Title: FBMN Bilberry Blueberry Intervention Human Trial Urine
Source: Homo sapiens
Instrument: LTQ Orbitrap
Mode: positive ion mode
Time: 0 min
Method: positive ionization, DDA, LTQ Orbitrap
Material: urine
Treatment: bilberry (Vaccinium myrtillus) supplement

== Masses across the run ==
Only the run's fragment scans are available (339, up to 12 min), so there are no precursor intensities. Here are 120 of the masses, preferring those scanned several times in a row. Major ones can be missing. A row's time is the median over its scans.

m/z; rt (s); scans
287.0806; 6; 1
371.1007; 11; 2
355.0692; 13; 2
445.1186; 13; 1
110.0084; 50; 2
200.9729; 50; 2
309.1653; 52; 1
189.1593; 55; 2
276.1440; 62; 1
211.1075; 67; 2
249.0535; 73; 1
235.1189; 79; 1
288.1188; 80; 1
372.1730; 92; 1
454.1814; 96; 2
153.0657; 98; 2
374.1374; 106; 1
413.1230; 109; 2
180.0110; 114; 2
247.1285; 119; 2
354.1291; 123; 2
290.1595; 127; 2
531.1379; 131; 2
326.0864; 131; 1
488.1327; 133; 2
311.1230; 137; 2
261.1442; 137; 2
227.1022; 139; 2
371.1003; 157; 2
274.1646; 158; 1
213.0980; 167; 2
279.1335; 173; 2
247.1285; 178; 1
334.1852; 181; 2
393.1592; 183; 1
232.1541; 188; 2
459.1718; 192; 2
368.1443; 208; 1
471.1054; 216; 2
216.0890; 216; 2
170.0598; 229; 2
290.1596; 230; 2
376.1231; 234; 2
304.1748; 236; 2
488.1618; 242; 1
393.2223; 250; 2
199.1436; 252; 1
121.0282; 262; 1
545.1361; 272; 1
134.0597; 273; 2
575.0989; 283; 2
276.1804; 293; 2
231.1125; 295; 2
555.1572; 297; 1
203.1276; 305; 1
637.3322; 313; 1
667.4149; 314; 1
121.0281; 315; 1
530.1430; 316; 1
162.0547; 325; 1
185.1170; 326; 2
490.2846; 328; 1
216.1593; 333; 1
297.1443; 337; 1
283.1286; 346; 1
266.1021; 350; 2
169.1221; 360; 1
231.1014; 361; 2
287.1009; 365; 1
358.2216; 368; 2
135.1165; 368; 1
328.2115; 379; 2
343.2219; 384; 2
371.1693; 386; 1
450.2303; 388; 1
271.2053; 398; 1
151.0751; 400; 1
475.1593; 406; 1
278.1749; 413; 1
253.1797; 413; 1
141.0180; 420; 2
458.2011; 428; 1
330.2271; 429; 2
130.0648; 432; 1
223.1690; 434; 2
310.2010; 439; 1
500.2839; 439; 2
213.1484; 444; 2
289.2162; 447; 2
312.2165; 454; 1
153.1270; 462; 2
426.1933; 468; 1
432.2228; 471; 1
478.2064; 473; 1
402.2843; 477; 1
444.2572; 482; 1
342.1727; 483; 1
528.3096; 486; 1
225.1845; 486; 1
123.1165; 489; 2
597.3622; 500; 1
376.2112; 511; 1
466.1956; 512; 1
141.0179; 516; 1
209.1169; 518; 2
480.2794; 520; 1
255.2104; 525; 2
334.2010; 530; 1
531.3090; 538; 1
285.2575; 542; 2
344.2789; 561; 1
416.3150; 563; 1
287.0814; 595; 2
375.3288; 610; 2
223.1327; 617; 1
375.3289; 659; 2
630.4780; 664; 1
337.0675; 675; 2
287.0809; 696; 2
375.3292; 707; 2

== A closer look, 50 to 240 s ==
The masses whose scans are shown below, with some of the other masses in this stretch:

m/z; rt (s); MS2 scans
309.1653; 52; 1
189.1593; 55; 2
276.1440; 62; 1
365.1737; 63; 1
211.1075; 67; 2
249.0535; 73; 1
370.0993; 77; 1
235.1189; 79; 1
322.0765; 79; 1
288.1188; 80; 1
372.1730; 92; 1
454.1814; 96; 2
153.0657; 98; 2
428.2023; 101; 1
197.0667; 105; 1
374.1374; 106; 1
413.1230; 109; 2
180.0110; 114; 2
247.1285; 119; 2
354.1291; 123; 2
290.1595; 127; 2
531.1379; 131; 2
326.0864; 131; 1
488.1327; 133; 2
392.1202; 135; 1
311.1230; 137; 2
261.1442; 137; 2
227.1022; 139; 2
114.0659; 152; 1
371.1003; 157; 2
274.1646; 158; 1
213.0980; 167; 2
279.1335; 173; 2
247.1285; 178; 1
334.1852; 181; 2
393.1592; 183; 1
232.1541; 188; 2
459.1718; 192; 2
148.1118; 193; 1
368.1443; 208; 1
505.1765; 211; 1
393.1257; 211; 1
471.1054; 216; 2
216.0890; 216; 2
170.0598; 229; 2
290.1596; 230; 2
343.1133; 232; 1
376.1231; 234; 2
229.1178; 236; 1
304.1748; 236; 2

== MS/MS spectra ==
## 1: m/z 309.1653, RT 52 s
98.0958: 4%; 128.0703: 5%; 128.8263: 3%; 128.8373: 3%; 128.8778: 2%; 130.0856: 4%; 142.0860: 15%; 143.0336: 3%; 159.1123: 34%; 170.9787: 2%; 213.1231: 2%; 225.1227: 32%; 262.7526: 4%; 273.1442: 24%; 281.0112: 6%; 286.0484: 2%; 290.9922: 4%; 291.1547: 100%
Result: Likely formula C12H24N2O7 ([M+H]+, ion C12H25N2O7+).
Fragment ions: 128.0703: C6H10NO2+ | 142.0860: C7H12NO2+ | 159.1123: C7H15N2O2+ | 225.1227: C11H17N2O3+ | 273.1442: C12H21N2O5+ | 291.1547: C12H23N2O6+
Candidates for C12H24N2O7 [M+H]+, with the chance of each: fructosyl-lysine, NC(CCCCNCC(=O)C(O)C(O)C(O)CO)C(=O)O: 0.13 | something else: 0.87

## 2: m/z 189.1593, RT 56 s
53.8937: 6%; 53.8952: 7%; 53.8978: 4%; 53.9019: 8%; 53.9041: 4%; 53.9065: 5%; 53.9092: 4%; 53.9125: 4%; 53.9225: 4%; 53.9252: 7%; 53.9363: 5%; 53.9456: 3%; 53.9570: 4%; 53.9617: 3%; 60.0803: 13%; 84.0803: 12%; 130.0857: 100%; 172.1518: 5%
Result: Composition C9H21N2O2+; not identified further.
Fragment ions: 60.0803: C3H10N+ | 84.0803: C5H10N+ | 130.0857: C6H12NO2+
Candidates for C9H20N2O2 [M]+, with the chance of each: Nepsilon,nepsilon,nepsilon-trimethyllysine, C[N+](C)(C)CCCCC(N)C(=O)[O-]: 0.41 | something else: 0.59

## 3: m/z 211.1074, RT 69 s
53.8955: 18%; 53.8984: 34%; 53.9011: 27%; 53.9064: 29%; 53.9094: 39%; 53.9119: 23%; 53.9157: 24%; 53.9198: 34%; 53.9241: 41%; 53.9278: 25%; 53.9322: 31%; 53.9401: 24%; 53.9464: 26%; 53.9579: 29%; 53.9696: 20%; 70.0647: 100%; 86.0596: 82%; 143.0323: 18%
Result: Likely formula C10H14N2O3 ([M+H]+, ion C10H15N2O3+). Much of the strong signal is not assigned to this ion.

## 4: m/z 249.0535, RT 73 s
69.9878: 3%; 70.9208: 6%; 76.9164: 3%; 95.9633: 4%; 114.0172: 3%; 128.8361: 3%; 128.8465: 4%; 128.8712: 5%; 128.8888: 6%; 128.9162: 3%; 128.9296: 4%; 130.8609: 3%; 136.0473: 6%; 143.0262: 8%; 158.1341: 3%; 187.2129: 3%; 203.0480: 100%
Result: Neutral losses: CH2O2 to 203.0480. Ranked ion formulas (unconfirmed): C16H9O3+, score 0.12. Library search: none.

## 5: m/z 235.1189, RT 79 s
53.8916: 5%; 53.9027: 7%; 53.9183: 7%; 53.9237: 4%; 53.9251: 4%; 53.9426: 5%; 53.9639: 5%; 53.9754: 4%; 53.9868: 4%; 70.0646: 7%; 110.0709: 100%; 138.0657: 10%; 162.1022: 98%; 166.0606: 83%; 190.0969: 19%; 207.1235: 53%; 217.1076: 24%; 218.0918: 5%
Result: Level 3: C11H14N4O2 | [M+H]+ | Cyclo(his-pro) or isomer | O=C1NC(Cc2cnc[nH]2)C(=O)N2CCCC12.
Fragment ions: 70.0646: C4H8N+ | 110.0709: C5H8N3+ | 138.0657: C6H8N3O+ | 162.1022: C9H12N3+ | 166.0606: C7H8N3O2+ | 190.0969: C10H12N3O+ | 207.1235: C10H15N4O+ | 217.1076: C11H13N4O+

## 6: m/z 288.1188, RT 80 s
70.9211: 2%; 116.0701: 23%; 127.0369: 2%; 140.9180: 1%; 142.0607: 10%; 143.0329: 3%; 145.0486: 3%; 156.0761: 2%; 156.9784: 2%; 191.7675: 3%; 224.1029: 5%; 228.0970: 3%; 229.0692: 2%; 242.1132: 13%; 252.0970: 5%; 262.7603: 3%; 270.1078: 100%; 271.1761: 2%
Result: Likely formula C11H17N3O6 ([M+H]+, ion C11H18N3O6+).
Fragment ions: 116.0701: C5H10NO2+ | 142.0607: C5H8N3O2+ | 224.1029: C10H14N3O3+ | 242.1132: C10H16N3O4+ | 252.0970: C11H14N3O4+ | 270.1078: C11H16N3O5+
Candidates for C11H17N3O6 [M+H]+, with the chance of each: CC1(O)CC2C(O)NC(=N)NC23C(O)C(=O)OC1C3O: 0.19 | CC1C2OC3(O)OC1C1C(O)NC(=N)NC1(C2O)C3O: 0.05 | something else: 0.76

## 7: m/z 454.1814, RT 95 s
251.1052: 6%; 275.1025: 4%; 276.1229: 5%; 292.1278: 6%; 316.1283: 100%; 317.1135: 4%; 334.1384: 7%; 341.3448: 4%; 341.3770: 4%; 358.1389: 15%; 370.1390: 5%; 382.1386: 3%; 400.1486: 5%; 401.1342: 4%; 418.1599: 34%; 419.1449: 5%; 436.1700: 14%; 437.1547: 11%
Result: Likely formula C20H27N3O9 ([M+H]+, ion C20H28N3O9+).
Fragment ions: 251.1052: C17H15O2+ | 275.1025: C14H15N2O4+ | 276.1229: C15H18NO4+ | 292.1278: C14H18N3O4+ | 316.1283: C16H18N3O4+ | 334.1384: C16H20N3O5+ | 358.1389: C18H20N3O5+ | 370.1390: C19H20N3O5+ | 400.1486: C20H22N3O6+ | 418.1599: C20H24N3O7+ | 419.1449: C20H23N2O8+ | 436.1700: C20H26N3O8+ | 437.1547: C20H25N2O9+

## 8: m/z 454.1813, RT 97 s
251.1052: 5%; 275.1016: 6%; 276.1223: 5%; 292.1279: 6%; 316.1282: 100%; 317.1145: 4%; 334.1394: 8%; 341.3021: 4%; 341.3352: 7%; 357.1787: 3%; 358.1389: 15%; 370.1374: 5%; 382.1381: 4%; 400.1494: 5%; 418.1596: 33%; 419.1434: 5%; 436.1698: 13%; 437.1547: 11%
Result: Likely formula C20H27N3O9 ([M+H]+, ion C20H28N3O9+).
Fragment ions: 251.1052: C17H15O2+ | 275.1016: C14H15N2O4+ | 276.1223: C15H18NO4+ | 292.1279: C14H18N3O4+ | 316.1282: C16H18N3O4+ | 334.1394: C16H20N3O5+ | 358.1389: C18H20N3O5+ | 400.1494: C20H22N3O6+ | 418.1596: C20H24N3O7+ | 419.1434: C20H23N2O8+ | 436.1698: C20H26N3O8+ | 437.1547: C20H25N2O9+

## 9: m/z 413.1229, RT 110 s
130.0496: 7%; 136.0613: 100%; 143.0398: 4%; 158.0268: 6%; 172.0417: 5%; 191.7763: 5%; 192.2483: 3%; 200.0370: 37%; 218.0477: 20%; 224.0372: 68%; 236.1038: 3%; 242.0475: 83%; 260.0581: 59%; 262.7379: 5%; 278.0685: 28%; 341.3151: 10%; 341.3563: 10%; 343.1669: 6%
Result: Likely formula C15H20N6O6S ([M+H]+, ion C15H21N6O6S+).
Fragment ions: 130.0496: C5H8NO3+ | 136.0613: C5H6N5+ | 158.0268: C6H8NO2S+ | 172.0417: C7H10NO2S+ | 200.0370: C8H10NO3S+ | 218.0477: C8H12NO4S+ | 224.0372: C10H10NO3S+ | 242.0475: C10H12NO4S+ | 260.0581: C10H14NO5S+ | 278.0685: C10H16NO6S+
Candidates for C15H20N6O6S [M+H]+, with the chance of each: CC(=O)NC(CSCC1OC(n2cnc3c(N)ncnc32)C(O)C1O)C(=O)O (in silico): 0.19 | something else: 0.81

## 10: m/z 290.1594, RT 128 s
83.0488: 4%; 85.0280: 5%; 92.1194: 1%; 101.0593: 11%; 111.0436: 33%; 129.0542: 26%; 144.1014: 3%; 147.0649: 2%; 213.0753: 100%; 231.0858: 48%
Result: Composition C13H24NO6+; not identified further.
Fragment ions: 85.0280: C4H5O2+ | 101.0593: C5H9O2+ | 111.0436: C6H7O2+ | 129.0542: C6H9O3+ | 213.0753: C10H13O5+ | 231.0858: C10H15O6+

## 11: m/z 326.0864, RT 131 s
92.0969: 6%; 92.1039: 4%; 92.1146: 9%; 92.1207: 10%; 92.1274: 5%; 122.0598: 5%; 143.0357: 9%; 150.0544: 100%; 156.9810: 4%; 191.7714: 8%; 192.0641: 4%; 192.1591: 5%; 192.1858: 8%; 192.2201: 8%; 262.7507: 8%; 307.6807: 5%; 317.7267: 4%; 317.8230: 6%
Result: Best ion formula, uncertain: C14H16NO8+.
Fragment ions: 122.0598: C7H8NO+ | 150.0544: C8H8NO2+ | 192.0641: C10H10NO3+

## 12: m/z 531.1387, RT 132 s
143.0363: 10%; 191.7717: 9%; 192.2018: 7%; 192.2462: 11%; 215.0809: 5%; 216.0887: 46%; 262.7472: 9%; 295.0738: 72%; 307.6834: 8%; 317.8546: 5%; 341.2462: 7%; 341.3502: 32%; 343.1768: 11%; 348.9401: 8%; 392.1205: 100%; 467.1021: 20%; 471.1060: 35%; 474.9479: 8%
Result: Ranked ion formulas (unconfirmed): C28H23N2O9+, score 0.10. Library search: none.

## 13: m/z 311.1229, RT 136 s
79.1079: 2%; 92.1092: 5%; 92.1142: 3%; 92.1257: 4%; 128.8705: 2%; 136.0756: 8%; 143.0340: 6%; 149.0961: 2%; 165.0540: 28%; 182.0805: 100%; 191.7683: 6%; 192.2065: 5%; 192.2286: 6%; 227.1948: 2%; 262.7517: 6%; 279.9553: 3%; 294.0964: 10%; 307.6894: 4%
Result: [M+H]+ of C14H18N2O6: Glutamyltyrosine, NC(CCC(=O)NC(Cc1ccc(O)cc1)C(=O)O)C(=O)O.
Fragment ions: 136.0756: C8H10NO+ tyrosine immonium | 143.0340: C6H7O4+ | 165.0540: C9H9O3+ (piece *C(Cc1ccc(O)cc1)C(=O)O) | 182.0805: C9H12NO3+ (piece *NC(Cc1ccc(O)cc1)C(=O)O) | 294.0964: C14H16NO6+
Candidates for C14H18N2O6 [M+H]+, with the chance of each: Glutamyltyrosine, NC(CCC(=O)NC(Cc1ccc(O)cc1)C(=O)O)C(=O)O: 0.96 | something else: 0.04

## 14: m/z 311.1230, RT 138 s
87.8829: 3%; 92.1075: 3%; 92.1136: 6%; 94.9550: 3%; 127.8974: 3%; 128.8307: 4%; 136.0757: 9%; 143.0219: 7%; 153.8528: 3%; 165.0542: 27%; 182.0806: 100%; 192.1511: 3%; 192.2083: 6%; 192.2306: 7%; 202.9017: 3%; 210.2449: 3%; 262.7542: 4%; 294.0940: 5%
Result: [M+H]+ of C14H18N2O6; a weak lead is Glutamyltyrosine, NC(CCC(=O)NC(Cc1ccc(O)cc1)C(=O)O)C(=O)O or something close to it. A better scan would help confirm this.
Fragment ions: 136.0757: C8H10NO+ | 165.0542: C9H9O3+ | 182.0806: C9H12NO3+
Candidates for C14H18N2O6 [M+H]+, with the chance of each: Glutamyltyrosine, NC(CCC(=O)NC(Cc1ccc(O)cc1)C(=O)O)C(=O)O: 0.39 | alpha-Glutamyl-Tyrosine, NC(CCC(=O)O)C(=O)NC(Cc1ccc(O)cc1)C(=O)O: 0.13 | something else: 0.48

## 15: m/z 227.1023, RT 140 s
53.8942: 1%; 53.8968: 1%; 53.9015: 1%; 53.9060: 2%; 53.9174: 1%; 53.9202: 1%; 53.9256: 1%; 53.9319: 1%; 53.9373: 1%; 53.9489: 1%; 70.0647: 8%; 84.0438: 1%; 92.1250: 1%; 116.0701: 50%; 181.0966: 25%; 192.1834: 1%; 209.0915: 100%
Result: Likely formula C10H14N2O4 ([M+H]+, ion C10H15N2O4+).
Fragment ions: 70.0647: C4H8N+ | 116.0701: C5H10NO2+ | 181.0966: C9H13N2O2+ | 209.0915: C10H13N2O3+

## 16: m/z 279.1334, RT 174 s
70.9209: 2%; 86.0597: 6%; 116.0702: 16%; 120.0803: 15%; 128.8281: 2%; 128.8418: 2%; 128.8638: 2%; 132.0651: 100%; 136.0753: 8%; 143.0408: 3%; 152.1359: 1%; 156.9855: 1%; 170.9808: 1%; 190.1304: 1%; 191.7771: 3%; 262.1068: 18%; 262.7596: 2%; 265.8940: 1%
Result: Composition C14H19N2O4+; not identified further. Class: Carboxylic acids and derivatives.
Fragment ions: 86.0597: C4H8NO+ | 116.0702: C5H10NO2+ | 120.0803: C8H10N+ | 132.0651: C5H10NO3+ | 136.0753: C8H10NO+ | 262.1068: C14H16NO4+

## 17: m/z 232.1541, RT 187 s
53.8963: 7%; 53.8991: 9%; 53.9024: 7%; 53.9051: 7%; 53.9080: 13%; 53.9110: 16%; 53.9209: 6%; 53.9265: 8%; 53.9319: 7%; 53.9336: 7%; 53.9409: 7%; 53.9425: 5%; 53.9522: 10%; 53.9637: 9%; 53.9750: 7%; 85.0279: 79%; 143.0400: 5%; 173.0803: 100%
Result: Lipid: CAR 4:0 (C11H21NO4, [M+H]+). The spectrum gives chain length, not branching or attachment site.
Fragment ions: 85.0279: C4H5O2+ | 173.0803: C8H13O4+

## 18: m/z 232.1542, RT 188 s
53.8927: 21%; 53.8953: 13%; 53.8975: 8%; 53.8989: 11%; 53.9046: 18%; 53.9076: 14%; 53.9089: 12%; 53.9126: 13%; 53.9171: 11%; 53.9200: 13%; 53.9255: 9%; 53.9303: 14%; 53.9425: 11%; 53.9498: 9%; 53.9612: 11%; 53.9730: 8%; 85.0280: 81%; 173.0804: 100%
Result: Composition C11H22NO4+; not identified further.
Fragment ions: 85.0280: C4H5O2+ | 173.0804: C8H13O4+

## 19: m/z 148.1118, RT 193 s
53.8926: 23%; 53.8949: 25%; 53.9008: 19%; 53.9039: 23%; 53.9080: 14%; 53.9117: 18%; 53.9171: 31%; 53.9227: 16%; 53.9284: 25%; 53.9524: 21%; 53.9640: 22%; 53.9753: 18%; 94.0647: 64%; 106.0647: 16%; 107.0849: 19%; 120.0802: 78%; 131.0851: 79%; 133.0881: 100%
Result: Likely formula C10H13N ([M+H]+, ion C10H14N+).
Fragment ions: 94.0647: C6H8N+ | 106.0647: C7H8N+ | 107.0849: C8H11+ | 120.0802: C8H10N+ | 131.0851: C10H11+
Candidates for C10H13N [M+H]+, with the chance of each: Actinidine, Cc1cncc2c1CCC2C: 0.19 | N-methyl-1,2,3,4-tetrahydroquinoline, CN1CCCc2ccccc21: 0.07 | 4-methyl-5,6,7,8-tetrahydroquinoline, Cc1ccnc2c1CCCC2: 0.04 | something else: 0.70

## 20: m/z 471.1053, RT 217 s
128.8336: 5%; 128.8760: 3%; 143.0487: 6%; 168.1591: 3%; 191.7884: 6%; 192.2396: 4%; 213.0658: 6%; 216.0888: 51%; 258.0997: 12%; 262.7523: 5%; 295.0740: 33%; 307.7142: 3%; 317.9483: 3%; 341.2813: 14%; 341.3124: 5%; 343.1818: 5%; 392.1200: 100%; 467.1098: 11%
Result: Neutral losses: C6H8O6 to 295.0740. Ranked ion formulas (unconfirmed): C19H23N2O10S+, score 0.15. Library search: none.

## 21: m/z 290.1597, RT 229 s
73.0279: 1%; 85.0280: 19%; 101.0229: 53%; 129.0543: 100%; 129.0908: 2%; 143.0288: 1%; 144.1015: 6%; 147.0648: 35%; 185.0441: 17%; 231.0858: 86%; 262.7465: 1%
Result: Composition C13H24NO6+; not identified further.
Fragment ions: 85.0280: C4H5O2+ | 101.0229: C4H5O3+ | 129.0543: C6H9O3+ | 144.1015: C7H14NO2+ | 147.0648: C6H11O4+ | 231.0858: C10H15O6+

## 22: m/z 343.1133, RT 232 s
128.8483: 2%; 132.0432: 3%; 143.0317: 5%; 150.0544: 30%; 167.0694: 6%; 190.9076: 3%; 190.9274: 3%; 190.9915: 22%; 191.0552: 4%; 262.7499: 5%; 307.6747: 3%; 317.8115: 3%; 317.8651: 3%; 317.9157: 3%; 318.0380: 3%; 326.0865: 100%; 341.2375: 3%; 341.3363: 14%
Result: Composition C14H19N2O8+; not identified further.
Fragment ions: 150.0544: C8H8NO2+ | 167.0694: C9H11O3+ | 326.0865: C14H16NO8+
Candidates for C14H15NO8 [M+NH4]+, with the chance of each: Pancratistatin, O=C1NC2C(O)C(O)C(O)C(O)C2c2cc3c(c(O)c21)OCO3: 0.24 | something else: 0.76

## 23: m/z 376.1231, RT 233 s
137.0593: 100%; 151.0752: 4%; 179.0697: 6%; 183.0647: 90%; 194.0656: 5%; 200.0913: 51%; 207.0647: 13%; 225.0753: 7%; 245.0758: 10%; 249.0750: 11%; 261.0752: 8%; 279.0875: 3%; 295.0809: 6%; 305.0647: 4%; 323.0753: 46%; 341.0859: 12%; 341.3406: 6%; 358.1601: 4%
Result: Composition C15H22NO10+; not identified further.
Fragment ions: 137.0593: C8H9O2+ | 179.0697: C10H11O3+ | 183.0647: C9H11O4+ | 194.0656: C6H12NO6+ | 200.0913: C9H14NO4+ | 207.0647: C11H11O4+ | 225.0753: C11H13O5+ | 249.0750: C13H13O5+ | 261.0752: C14H13O5+ | 295.0809: C14H15O7+ | 305.0647: C15H13O7+ | 323.0753: C15H15O8+ | 341.0859: C15H17O9+

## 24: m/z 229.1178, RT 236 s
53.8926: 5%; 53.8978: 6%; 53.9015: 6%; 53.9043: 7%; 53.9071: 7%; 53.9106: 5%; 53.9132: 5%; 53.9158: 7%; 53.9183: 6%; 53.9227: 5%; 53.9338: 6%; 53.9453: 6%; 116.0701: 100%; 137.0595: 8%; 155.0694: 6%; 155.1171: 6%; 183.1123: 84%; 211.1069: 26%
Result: Likely formula C10H16N2O4 ([M+H]+, ion C10H17N2O4+). Class: Carboxylic acids and derivatives.
Fragment ions: 116.0701: C5H10NO2+ | 137.0595: C8H9O2+ | 155.0694: C8H11O3+ | 155.1171: C8H15N2O+ | 183.1123: C9H15N2O2+ | 211.1069: C10H15N2O3+

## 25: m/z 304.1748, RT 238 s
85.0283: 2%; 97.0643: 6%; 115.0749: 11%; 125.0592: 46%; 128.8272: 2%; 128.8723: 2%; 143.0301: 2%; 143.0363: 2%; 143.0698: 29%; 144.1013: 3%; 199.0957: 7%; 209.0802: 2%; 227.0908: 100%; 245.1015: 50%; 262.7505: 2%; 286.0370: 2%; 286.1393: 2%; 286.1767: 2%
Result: Composition C14H26NO6+; not identified further.
Fragment ions: 97.0643: C6H9O+ | 115.0749: C6H11O2+ | 125.0592: C7H9O2+ | 143.0698: C7H11O3+ | 199.0957: C10H15O4+ | 227.0908: C11H15O5+ | 245.1015: C11H17O6+

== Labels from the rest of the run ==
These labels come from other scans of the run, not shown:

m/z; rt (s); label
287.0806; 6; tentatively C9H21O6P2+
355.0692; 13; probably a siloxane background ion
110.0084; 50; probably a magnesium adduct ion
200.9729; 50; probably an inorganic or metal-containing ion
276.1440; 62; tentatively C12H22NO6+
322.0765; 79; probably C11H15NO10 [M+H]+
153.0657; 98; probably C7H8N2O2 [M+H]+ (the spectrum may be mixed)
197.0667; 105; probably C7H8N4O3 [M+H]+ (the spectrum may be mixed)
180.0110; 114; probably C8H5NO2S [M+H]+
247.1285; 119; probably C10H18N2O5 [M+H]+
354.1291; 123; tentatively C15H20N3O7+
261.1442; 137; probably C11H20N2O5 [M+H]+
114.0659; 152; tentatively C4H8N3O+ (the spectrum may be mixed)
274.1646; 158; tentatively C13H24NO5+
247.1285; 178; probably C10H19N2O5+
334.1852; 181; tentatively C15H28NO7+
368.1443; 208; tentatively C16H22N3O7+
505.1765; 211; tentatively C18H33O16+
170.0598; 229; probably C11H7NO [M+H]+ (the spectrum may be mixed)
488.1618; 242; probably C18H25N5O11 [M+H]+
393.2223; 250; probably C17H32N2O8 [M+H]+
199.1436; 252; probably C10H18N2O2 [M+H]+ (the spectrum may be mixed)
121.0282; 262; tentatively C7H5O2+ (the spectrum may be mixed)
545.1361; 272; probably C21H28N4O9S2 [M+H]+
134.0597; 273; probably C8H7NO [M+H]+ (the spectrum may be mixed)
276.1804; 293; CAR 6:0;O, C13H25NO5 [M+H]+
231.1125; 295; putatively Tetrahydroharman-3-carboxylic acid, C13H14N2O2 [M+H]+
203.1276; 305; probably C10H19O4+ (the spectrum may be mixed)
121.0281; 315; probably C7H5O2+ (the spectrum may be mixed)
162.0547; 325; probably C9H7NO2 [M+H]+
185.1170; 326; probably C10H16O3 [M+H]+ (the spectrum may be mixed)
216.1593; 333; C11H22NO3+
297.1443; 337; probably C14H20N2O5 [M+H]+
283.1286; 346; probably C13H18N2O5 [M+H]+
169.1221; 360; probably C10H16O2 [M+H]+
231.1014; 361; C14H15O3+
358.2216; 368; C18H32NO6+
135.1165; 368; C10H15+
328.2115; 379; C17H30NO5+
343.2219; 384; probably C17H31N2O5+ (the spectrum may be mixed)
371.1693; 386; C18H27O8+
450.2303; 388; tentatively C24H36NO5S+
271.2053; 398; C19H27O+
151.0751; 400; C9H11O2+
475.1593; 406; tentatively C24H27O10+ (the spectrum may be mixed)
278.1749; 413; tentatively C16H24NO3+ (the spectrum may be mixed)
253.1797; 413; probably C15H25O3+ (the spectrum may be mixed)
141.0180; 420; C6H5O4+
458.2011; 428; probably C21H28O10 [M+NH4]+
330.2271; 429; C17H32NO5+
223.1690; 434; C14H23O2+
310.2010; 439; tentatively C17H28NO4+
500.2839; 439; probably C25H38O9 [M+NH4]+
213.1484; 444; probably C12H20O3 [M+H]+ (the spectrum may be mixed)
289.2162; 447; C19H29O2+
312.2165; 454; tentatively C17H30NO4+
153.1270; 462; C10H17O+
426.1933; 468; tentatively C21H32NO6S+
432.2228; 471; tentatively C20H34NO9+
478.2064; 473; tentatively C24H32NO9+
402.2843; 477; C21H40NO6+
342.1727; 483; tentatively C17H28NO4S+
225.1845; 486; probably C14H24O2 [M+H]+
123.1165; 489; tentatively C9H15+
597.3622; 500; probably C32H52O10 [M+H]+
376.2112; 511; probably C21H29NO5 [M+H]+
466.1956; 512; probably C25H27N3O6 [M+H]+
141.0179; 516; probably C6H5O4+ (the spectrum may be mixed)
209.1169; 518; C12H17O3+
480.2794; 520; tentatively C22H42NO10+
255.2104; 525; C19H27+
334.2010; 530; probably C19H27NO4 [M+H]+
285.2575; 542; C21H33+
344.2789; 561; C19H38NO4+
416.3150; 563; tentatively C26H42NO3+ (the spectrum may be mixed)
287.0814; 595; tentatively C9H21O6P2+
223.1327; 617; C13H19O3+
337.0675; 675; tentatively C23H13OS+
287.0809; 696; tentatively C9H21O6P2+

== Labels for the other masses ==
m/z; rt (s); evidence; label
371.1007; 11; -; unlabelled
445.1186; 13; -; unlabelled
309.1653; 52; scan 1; probably C12H24N2O7 [M+H]+
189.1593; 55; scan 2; C9H21N2O2+
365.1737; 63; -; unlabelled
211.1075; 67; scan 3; probably C10H14N2O3 [M+H]+ (the spectrum may be mixed)
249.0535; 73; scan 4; unlabelled
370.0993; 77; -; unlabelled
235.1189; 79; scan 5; tentatively Cyclo(his-pro) or an isomer, C11H14N4O2 [M+H]+
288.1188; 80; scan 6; probably C11H17N3O6 [M+H]+
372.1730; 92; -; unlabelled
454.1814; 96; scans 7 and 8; probably C20H27N3O9 [M+H]+
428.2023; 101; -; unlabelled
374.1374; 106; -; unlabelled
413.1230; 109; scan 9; probably C15H20N6O6S [M+H]+
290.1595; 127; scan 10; C13H24NO6+
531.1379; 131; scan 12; unlabelled
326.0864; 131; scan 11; tentatively C14H16NO8+
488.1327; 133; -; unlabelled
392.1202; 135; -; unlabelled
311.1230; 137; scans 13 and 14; Glutamyltyrosine, C14H18N2O6 [M+H]+
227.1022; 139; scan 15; probably C10H14N2O4 [M+H]+
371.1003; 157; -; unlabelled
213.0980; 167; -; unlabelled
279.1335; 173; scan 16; C14H19N2O4+
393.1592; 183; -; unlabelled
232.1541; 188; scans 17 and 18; CAR 4:0, C11H21NO4 [M+H]+
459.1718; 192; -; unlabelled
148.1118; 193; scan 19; probably C10H13N [M+H]+
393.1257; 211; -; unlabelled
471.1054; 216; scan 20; unlabelled
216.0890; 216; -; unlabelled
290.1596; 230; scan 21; C13H24NO6+
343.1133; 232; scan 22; C14H19N2O8+
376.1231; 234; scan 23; C15H22NO10+
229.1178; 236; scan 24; probably C10H16N2O4 [M+H]+
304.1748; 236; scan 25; C14H26NO6+
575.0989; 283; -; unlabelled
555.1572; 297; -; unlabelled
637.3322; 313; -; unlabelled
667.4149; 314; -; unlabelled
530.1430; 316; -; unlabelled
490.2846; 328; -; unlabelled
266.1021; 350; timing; probably [M+H-NH3]+ of the molecule that gives 283.1286 (C13H18N2O5)
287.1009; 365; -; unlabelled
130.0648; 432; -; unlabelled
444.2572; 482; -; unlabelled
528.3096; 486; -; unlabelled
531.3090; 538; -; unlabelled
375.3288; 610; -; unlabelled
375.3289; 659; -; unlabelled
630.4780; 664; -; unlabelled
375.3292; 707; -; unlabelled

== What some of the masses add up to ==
- At 346 s, 2 masses probably come from one molecule, C13H18N2O5: 283.1286 [M+H]+ and 266.1021 [M+H-NH3]+.